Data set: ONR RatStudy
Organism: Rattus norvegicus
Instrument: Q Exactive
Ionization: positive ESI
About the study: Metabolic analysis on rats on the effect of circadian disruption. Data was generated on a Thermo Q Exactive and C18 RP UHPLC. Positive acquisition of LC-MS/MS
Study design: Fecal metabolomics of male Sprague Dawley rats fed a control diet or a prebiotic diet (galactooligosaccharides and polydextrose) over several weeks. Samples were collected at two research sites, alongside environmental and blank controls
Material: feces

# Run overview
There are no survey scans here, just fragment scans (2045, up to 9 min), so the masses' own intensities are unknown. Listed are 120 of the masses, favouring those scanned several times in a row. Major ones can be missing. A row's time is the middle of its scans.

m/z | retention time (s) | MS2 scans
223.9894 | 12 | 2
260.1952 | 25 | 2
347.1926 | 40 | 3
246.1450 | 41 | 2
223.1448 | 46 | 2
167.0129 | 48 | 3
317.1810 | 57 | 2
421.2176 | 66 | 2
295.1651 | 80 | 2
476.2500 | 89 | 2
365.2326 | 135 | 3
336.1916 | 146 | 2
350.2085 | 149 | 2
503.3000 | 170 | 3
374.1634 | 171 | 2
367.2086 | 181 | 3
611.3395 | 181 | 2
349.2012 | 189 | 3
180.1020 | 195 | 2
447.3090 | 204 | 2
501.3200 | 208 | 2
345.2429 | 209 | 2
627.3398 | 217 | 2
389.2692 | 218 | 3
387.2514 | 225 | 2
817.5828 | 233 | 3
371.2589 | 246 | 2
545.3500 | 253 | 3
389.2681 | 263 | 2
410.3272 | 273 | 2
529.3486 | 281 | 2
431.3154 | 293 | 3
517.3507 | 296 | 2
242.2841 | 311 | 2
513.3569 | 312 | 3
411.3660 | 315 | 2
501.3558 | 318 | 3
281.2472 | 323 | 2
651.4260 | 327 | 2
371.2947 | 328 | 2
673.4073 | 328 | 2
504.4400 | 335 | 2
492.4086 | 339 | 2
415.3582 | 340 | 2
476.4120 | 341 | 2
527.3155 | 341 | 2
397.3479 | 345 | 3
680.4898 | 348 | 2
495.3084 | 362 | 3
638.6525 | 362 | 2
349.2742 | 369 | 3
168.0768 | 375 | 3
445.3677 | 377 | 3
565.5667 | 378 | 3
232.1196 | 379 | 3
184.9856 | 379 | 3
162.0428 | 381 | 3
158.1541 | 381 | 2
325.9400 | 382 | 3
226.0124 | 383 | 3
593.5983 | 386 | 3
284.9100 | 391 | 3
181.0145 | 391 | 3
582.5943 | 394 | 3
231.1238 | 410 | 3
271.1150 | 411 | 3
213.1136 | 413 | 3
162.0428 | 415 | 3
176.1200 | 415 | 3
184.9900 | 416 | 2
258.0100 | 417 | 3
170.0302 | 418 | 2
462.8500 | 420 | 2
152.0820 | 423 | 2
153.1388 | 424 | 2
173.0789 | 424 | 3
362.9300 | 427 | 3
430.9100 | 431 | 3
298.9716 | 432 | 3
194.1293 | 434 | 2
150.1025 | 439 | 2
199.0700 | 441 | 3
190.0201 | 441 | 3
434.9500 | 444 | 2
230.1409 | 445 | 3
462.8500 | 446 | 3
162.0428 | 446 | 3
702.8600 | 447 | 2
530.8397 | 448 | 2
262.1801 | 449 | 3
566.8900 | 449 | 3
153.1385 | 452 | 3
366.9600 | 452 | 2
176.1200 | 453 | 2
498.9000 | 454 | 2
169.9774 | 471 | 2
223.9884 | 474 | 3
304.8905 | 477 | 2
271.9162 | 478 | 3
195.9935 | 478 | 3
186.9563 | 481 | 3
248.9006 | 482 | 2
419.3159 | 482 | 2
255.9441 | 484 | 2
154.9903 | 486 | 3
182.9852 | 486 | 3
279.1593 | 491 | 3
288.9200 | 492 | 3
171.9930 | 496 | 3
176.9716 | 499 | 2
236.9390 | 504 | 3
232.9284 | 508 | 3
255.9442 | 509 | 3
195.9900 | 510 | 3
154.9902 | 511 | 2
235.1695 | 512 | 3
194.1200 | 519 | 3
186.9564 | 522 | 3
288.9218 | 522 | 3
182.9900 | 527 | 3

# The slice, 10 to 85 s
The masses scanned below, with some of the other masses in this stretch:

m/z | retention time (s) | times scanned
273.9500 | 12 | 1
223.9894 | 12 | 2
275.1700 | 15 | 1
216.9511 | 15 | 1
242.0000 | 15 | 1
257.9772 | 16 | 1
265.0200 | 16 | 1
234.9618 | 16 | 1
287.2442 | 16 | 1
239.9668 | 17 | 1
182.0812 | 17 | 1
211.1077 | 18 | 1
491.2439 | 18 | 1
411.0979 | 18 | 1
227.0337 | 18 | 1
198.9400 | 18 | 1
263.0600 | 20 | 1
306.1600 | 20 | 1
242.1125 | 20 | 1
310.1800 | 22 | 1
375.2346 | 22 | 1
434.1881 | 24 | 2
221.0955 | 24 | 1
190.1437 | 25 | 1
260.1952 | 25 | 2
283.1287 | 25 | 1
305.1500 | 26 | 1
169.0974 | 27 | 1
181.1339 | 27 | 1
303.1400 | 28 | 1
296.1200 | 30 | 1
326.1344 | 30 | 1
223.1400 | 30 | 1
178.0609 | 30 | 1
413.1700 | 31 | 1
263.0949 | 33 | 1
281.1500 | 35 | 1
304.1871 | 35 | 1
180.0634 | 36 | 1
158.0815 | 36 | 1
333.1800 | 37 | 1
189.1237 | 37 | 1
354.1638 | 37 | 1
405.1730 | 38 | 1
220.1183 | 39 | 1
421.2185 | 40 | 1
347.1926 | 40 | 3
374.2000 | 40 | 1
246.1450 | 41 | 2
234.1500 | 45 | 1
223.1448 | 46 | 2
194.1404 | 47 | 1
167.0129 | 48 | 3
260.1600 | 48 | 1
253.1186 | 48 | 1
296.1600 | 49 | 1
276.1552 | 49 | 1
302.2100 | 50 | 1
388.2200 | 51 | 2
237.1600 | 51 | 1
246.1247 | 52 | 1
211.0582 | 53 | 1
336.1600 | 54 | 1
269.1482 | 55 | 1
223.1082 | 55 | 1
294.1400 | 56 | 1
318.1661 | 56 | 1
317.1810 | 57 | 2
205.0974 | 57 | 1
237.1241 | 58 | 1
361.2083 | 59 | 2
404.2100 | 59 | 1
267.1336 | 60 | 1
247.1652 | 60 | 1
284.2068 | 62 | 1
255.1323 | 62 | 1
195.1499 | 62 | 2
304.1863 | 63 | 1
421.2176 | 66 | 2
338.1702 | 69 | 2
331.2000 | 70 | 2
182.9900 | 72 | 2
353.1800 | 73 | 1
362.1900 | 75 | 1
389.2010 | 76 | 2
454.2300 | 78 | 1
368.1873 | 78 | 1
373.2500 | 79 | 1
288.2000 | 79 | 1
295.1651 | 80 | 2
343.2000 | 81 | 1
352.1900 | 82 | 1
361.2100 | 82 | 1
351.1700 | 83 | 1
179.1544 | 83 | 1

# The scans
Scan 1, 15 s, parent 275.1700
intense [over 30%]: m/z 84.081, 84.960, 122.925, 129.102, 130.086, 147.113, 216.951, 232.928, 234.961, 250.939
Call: Small ions: 147.113 C6H15N2O2+, 84.081 C5H10N+.

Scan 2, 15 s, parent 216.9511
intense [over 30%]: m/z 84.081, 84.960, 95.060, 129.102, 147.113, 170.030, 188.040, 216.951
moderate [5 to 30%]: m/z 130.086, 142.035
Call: No annotation.

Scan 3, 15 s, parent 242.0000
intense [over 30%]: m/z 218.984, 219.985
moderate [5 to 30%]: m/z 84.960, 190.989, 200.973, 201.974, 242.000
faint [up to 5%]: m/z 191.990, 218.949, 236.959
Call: Likely inorganic or metal-containing ion. Confidence 0.80.

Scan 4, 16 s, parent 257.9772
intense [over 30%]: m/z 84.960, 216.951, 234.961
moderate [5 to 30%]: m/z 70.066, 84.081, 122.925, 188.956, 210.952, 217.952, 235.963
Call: Likely inorganic or metal-containing ion. Confidence 0.80.

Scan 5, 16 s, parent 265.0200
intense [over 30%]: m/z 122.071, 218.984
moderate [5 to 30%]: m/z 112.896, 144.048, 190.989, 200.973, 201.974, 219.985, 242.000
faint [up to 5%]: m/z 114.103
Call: Likely inorganic or metal-containing ion. A better scan would help confirm this. Confidence 0.77.

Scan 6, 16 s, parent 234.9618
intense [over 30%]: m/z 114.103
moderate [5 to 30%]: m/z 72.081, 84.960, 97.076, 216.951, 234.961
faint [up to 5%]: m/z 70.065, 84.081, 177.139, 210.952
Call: Probably not a sample metabolite as such: calcium adduct ion, CaC8H5NO3S+. Confidence 0.56.

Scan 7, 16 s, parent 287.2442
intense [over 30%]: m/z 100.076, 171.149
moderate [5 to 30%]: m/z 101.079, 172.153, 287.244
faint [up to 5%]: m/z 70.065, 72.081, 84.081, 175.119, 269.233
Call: [M+H]+ of C14H30N4O2, probably N1,N12-Diacetylspermine, CC(=O)NCCCNCCCCNCCCNC(C)=O. Confidence 0.73. Likely class: Carboximidic acids and derivatives.
Chance of each structure for C14H30N4O2 [M+H]+:
  N1,N12-Diacetylspermine, CC(=O)NCCCNCCCCNCCCNC(C)=O: 0.73
  none of these: 0.27
Assigned peaks:
  287.244: C14H31N4O2+ (precursor)
  269.233: C14H29N4O+ (loss of H2O)
  171.149: C9H19N2O+ from *CCCCNCCCNC(C)=O
  100.076: C5H10NO+ from *CCCNC(C)=O

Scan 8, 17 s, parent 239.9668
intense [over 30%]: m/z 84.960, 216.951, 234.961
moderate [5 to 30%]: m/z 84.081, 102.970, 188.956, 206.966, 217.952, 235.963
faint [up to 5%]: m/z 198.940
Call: Likely inorganic or metal-containing ion. Confidence 0.80.

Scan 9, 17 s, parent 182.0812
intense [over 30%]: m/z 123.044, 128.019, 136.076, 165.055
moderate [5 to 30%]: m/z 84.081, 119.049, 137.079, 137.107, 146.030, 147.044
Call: [M+H]+ of C9H11NO3, probably Tyrosine, NC(Cc1ccc(O)cc1)C(=O)O. Confidence 0.85.
Chance of each structure for C9H11NO3 [M+H]+:
  Tyrosine, NC(Cc1ccc(O)cc1)C(=O)O: 0.85
  none of these: 0.15
Assigned peaks:
  165.055: C9H9O3+ (loss of NH3)
  147.044: C9H7O2+ (loss of H2O + NH3)
  136.076: C8H10NO+ tyrosine immonium
  123.044: C7H7O2+ (loss of C2H5NO)
  119.049: C8H7O+ (loss of CH5NO2)
  84.081: C5H10N+ (loss of C4H2O3)

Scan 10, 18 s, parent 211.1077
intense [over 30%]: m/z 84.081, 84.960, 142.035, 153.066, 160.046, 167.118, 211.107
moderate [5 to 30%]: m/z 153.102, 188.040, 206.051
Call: Best ion formula, uncertain: C10H15N2O3+.

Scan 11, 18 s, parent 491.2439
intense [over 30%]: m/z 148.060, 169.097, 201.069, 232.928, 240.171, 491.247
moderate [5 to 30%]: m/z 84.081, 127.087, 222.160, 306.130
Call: Small ions: 127.087 C6H11N2O+, 84.081 C5H10N+.

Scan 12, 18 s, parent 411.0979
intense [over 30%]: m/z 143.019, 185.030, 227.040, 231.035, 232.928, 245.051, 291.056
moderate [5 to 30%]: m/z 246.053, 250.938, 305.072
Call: Precursor loses C6H12O6 to 231.035.

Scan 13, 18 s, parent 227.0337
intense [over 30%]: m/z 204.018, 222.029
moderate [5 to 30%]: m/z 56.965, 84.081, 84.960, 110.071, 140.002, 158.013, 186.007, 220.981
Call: Probably not a sample metabolite as such: calcium adduct ion, CaC7H11N2O4+. Confidence 0.62.

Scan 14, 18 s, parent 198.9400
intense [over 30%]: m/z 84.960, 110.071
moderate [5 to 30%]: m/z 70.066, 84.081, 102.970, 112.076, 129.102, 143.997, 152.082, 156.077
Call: Unassigned.

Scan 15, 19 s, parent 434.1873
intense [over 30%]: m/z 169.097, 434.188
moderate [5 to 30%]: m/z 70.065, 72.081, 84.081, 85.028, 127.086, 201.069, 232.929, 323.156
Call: Best ion formula, uncertain: C17H32N5O4S2+. A better scan would help confirm this. Confidence 0.74.
Assigned peaks:
  434.188: C17H32N5O4S2+ (precursor)
  323.156: C12H27N4O2S2+
  169.097: C8H13N2O2+
  127.086: C6H11N2O+
  85.028: C4H5O2+
  84.081: C5H10N+
  72.081: C4H10N+
  70.065: C4H8N+

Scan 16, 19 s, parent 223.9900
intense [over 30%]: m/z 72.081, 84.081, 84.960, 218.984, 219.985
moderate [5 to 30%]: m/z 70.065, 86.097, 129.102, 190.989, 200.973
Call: Likely inorganic or metal-containing ion. A better scan would help confirm this. Confidence 0.74.

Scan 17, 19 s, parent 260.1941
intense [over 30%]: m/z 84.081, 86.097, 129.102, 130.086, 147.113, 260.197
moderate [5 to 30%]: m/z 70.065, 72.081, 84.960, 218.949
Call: Unknown.

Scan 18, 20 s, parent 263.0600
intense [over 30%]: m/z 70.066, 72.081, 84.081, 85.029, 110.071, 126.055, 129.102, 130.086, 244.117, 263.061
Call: Small ions: 85.029 C4H5O2+, 70.066 C4H8N+.

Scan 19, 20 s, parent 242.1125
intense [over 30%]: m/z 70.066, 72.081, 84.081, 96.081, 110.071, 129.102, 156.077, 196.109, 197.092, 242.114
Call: Ranked ion formulas (unconfirmed): C10H16N3O4+ 0.81. The first would be C10H15N3O4 as [M+H]+. Assuming C10H16N3O4+: peaks explained: 197.092 C9H13N2O3+, 196.109 C9H14N3O2+, 156.077 C6H10N3O2+, 129.102 C6H13N2O+, 110.071 C5H8N3+, 96.081 C6H10N+, 84.081 C5H10N+, 72.081 C4H10N+, 70.066 C4H8N+. Precursor loses CH3NO to 197.092, C5H8O4 to 110.071.

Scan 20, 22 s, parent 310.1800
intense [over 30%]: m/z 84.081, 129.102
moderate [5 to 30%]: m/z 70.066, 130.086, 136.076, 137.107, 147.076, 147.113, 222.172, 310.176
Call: Ranked ion formulas (unconfirmed): C12H28N3O4S+ 0.15. Small ions: 147.113 C6H15N2O2+, 147.076 C5H11N2O3+, 137.107 C8H13N2+, 84.081 C5H10N+, 70.066 C4H8N+.

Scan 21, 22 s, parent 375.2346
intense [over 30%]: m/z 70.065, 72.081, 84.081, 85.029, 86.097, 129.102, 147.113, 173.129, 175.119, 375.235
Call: Ranked ion formulas (unconfirmed): C15H31N6O5+ 0.42. Small ions: 147.113 C6H15N2O2+, 86.097 C5H12N+, 85.029 C4H5O2+, 84.081 C5H10N+, 72.081 C4H10N+, 70.065 C4H8N+.

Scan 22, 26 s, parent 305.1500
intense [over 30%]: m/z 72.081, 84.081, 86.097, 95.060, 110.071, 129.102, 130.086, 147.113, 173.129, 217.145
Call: Ranked ion formulas (unconfirmed): C16H21N2O4+ 0.46. Small ions: 147.113 C6H15N2O2+, 95.060 C5H7N2+, 86.097 C5H12N+, 84.081 C5H10N+, 72.081 C4H10N+.

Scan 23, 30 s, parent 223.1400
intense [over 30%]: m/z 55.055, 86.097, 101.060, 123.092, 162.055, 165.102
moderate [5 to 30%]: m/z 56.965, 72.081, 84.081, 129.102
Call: Small ions: 86.097 C5H12N+, 84.081 C5H10N+.

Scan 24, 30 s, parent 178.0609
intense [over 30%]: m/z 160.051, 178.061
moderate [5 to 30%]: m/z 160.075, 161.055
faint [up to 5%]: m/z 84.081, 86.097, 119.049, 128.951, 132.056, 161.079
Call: Likely formula C8H7N3O2 ([M+H]+, ion C8H8N3O2+). Confidence 0.75.
Assigned peaks:
  178.061: C8H8N3O2+ (precursor)
  160.051: C8H6N3O+ (loss of H2O)

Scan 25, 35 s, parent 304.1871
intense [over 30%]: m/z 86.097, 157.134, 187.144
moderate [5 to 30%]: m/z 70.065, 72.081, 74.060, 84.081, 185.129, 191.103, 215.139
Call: Likely formula C13H25N3O5 ([M+H]+, ion C13H26N3O5+). Confidence 0.95. Likely class: Polypeptides.
Chance of each structure for C13H25N3O5 [M+H]+:
  Ile-Ala-Thr, CCC(C)C(N)C(=O)NC(C)C(=O)NC(C(=O)O)C(C)O: 0.23
  Ile-Thr-Ala, CCC(C)C(N)C(=O)NC(C(=O)NC(C)C(=O)O)C(C)O: 0.04
  none of these: 0.73
Assigned peaks:
  215.139: C10H19N2O3+ (loss of C3H7NO2)
  191.103: C7H15N2O4+
  187.144: C9H19N2O2+
  185.129: C9H17N2O2+
  157.134: C8H17N2O+
  86.097: C5H12N+
  84.081: C5H10N+
  74.060: C3H8NO+
  72.081: C4H10N+
  70.065: C4H8N+

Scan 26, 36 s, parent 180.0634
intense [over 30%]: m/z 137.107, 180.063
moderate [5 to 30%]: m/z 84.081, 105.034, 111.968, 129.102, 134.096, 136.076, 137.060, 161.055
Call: The ion is C7H11NNaO3+. Another ion of the same compound would help confirm this.

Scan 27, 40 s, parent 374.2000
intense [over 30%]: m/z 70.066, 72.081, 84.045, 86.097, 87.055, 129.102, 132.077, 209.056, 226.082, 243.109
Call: Small ions: 87.055 C3H7N2O+, 86.097 C5H12N+, 84.045 C4H6NO+, 72.081 C4H10N+, 70.066 C4H8N+.

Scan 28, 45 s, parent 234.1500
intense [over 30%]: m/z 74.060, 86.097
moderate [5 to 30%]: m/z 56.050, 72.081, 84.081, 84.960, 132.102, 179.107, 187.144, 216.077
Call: Ranked ion formulas (unconfirmed): C14H20NO2+ 0.52. The first would be C14H19NO2 as [M+H]+. Assuming C14H20NO2+: peaks explained: 179.107 C11H15O2+, 132.102 C6H14NO2+, 86.097 C5H12N+, 84.081 C5H10N+, 74.060 C3H8NO+, 72.081 C4H10N+, 56.050 C3H6N+.

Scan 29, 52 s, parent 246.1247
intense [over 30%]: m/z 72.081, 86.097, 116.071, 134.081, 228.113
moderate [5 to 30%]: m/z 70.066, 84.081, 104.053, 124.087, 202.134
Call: Likely formula C13H15N3O2 ([M+H]+, ion C13H16N3O2+). Confidence 0.75.
Assigned peaks:
  228.113: C13H14N3O+ (loss of H2O)
  202.134: C12H16N3+ (loss of CO2)
  124.087: C6H10N3+
  116.071: C5H10NO2+
  86.097: C5H12N+
  84.081: C5H10N+
  72.081: C4H10N+
  70.066: C4H8N+

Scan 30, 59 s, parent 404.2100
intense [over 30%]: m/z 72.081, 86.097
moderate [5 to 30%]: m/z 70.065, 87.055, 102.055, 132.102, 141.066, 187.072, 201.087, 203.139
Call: Small ions: 141.066 C6H9N2O2+, 102.055 C4H8NO2+, 87.055 C3H7N2O+, 86.097 C5H12N+, 72.081 C4H10N+, 70.065 C4H8N+.

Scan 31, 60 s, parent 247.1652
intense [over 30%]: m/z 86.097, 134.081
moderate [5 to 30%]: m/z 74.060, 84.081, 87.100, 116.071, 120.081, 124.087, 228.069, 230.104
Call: Likely formula C11H22N2O4 ([M+H]+, ion C11H23N2O4+). Confidence 0.98. Likely class: Carboxylic acids and derivatives.
Assigned peaks:
  134.081: C5H12NO3+
  120.081: C8H10N+
  116.071: C5H10NO2+
  86.097: C5H12N+
  84.081: C5H10N+
  74.060: C3H8NO+

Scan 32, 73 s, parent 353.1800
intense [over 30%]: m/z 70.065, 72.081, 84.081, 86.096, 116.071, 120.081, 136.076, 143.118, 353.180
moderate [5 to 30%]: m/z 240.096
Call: Likely formula C14H26N4O5 ([M+Na]+, ion C14H26N4NaO5+). Another ion of the same compound would help confirm this. Confidence 0.91.
Assigned peaks:
  353.180: C14H26N4NaO5+ (precursor)
  240.096: C8H15N3NaO4+
  143.118: C7H15N2O+
  136.076: C8H10NO+
  120.081: C8H10N+
  116.071: C5H10NO2+
  86.096: C5H12N+
  84.081: C5H10N+
  72.081: C4H10N+
  70.065: C4H8N+

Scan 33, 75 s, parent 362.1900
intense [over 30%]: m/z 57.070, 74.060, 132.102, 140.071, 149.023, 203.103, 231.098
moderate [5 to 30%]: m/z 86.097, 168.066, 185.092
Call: Likely formula C15H27N3O7 ([M+H]+, ion C15H28N3O7+). Confidence 0.98.
Assigned peaks:
  231.098: C9H15N2O5+
  203.103: C8H15N2O4+
  185.092: C8H13N2O3+
  168.066: C8H10NO3+
  149.023: C8H5O3+
  140.071: C7H10NO2+
  132.102: C6H14NO2+
  86.097: C5H12N+
  74.060: C3H8NO+
  57.070: C4H9+

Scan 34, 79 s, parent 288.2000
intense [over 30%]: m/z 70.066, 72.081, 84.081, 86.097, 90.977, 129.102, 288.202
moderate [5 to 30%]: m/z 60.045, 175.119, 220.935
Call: Small ions: 86.097 C5H12N+, 84.081 C5H10N+, 72.081 C4H10N+, 70.066 C4H8N+, 60.045 C2H6NO+.

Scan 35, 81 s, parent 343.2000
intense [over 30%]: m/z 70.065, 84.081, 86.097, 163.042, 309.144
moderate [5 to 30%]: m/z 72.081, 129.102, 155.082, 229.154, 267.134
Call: Likely formula C15H26N4O5 ([M+H]+, ion C15H27N4O5+). Confidence 0.99.
Assigned peaks:
  267.134: C13H19N2O4+ (loss of C2H8N2O)
  229.154: C11H21N2O3+
  155.082: C7H11N2O2+
  129.102: C6H13N2O+
  86.097: C5H12N+
  84.081: C5H10N+
  72.081: C4H10N+
  70.065: C4H8N+

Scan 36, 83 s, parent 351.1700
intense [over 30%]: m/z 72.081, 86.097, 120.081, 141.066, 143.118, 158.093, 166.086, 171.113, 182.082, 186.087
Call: Ranked ion formulas (unconfirmed): C13H27N4O5S+ 0.26. Small ions: 120.081 C8H10N+, 86.097 C5H12N+, 72.081 C4H10N+.

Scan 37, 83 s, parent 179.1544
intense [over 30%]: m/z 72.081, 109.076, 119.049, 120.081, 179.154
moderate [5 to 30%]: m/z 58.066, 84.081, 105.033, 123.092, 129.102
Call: The ion is C11H19N2+. Confidence 0.99.
Assigned peaks:
  179.154: C11H19N2+ (precursor)
  123.092: C7H11N2+ (loss of C4H8)
  120.081: C8H10N+ (loss of C3H9N)
  109.076: C6H9N2+ (loss of C5H10)
  84.081: C5H10N+ (loss of C6H9N)
  72.081: C4H10N+
  58.066: C3H8N+

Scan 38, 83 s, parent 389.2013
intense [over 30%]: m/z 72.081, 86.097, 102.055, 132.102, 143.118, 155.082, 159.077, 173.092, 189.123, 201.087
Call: Likely formula C16H28N4O7 ([M+H]+, ion C16H29N4O7+). Confidence 0.95.
Assigned peaks:
  201.087: C8H13N2O4+
  189.123: C8H17N2O3+
  173.092: C7H13N2O3+
  159.077: C6H11N2O3+
  155.082: C7H11N2O2+
  143.118: C7H15N2O+
  132.102: C6H14NO2+
  102.055: C4H8NO2+
  86.097: C5H12N+
  72.081: C4H10N+

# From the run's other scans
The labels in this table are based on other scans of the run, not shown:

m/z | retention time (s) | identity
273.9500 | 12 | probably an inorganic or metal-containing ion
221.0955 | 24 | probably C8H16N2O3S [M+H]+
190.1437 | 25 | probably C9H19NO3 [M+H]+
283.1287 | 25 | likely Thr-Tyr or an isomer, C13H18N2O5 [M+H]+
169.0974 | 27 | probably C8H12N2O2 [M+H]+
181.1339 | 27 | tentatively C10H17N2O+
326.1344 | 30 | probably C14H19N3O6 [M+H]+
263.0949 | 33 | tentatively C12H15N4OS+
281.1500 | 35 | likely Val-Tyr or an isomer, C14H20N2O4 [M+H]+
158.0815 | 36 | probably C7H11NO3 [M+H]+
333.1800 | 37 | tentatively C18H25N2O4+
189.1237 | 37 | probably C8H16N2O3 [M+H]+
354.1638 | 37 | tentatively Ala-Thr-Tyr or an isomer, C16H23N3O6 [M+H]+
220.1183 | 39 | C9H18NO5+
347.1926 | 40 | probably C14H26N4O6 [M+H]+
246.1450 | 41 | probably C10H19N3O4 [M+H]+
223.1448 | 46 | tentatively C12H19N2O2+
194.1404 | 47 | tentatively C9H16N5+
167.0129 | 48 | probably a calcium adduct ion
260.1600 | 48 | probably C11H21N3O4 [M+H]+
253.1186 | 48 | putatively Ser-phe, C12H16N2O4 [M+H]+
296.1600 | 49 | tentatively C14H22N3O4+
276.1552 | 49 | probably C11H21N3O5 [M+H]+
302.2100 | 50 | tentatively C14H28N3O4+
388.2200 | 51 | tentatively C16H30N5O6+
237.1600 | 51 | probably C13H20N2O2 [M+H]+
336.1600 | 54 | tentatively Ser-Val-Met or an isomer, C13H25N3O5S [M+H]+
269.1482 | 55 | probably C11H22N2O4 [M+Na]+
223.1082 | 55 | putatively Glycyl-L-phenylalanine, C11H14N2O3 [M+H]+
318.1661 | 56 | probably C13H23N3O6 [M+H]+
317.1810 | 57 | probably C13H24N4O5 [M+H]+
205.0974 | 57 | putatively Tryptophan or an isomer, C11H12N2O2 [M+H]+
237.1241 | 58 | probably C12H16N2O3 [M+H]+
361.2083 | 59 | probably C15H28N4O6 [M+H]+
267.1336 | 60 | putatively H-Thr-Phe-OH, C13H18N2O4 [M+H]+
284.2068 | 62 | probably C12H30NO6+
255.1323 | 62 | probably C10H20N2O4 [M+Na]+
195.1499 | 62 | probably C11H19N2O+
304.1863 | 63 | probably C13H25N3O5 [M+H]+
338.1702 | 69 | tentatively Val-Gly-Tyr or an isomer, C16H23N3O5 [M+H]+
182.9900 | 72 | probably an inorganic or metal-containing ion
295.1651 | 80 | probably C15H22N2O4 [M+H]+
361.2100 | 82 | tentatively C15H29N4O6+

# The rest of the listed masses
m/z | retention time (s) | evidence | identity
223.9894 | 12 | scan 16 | probably an inorganic or metal-containing ion
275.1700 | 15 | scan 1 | unknown
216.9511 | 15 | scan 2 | unknown
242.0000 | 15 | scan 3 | probably an inorganic or metal-containing ion
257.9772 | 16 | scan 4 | probably an inorganic or metal-containing ion
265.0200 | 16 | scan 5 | probably an inorganic or metal-containing ion
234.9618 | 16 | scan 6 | probably a calcium adduct ion
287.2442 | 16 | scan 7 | likely N1,N12-Diacetylspermine, C14H30N4O2 [M+H]+
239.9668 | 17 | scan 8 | probably an inorganic or metal-containing ion
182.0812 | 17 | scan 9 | likely Tyrosine, C9H11NO3 [M+H]+
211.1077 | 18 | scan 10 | tentatively C10H15N2O3+
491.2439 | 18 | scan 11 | unknown
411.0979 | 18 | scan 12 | unknown
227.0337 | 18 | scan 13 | probably a calcium adduct ion
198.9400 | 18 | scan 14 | unknown
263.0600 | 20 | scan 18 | unknown
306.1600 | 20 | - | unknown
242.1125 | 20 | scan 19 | unknown
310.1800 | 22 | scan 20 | unknown
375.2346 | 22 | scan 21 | unknown
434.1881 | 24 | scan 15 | tentatively C17H32N5O4S2+
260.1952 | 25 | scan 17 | unknown
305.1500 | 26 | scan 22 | unknown
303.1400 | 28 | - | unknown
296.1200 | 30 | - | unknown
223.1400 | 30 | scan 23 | unknown
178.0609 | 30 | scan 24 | probably C8H7N3O2 [M+H]+
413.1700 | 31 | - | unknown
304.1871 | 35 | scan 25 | probably C13H25N3O5 [M+H]+
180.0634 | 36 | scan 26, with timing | probably [M+Na]+ of the molecule that gives 158.0815 (C7H11NO3)
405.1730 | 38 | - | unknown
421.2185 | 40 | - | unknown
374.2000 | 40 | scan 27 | unknown
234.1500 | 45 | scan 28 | unknown
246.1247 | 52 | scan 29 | probably C13H15N3O2 [M+H]+
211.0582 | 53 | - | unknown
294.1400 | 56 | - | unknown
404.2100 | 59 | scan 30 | unknown
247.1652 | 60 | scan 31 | probably C11H22N2O4 [M+H]+
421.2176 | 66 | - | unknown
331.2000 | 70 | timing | probably [M+H]+ of the molecule that gives 353.1800 (C14H26N4O5)
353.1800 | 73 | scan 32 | probably C14H26N4O5 [M+Na]+
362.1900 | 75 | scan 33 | probably C15H27N3O7 [M+H]+
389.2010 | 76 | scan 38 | probably C16H28N4O7 [M+H]+
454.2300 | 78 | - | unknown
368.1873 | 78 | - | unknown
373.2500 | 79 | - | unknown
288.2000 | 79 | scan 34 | unknown
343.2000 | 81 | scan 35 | probably C15H26N4O5 [M+H]+
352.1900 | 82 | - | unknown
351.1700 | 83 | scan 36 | unknown
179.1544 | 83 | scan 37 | C11H19N2+

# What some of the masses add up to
- At 36 s, 2 masses probably come from one molecule, C7H11NO3: 158.0815 [M+H]+ and 180.0634 [M+Na]+.
- At 73 s, 2 masses probably come from one molecule, C14H26N4O5: 353.1800 [M+Na]+ and 331.2000 [M+H]+.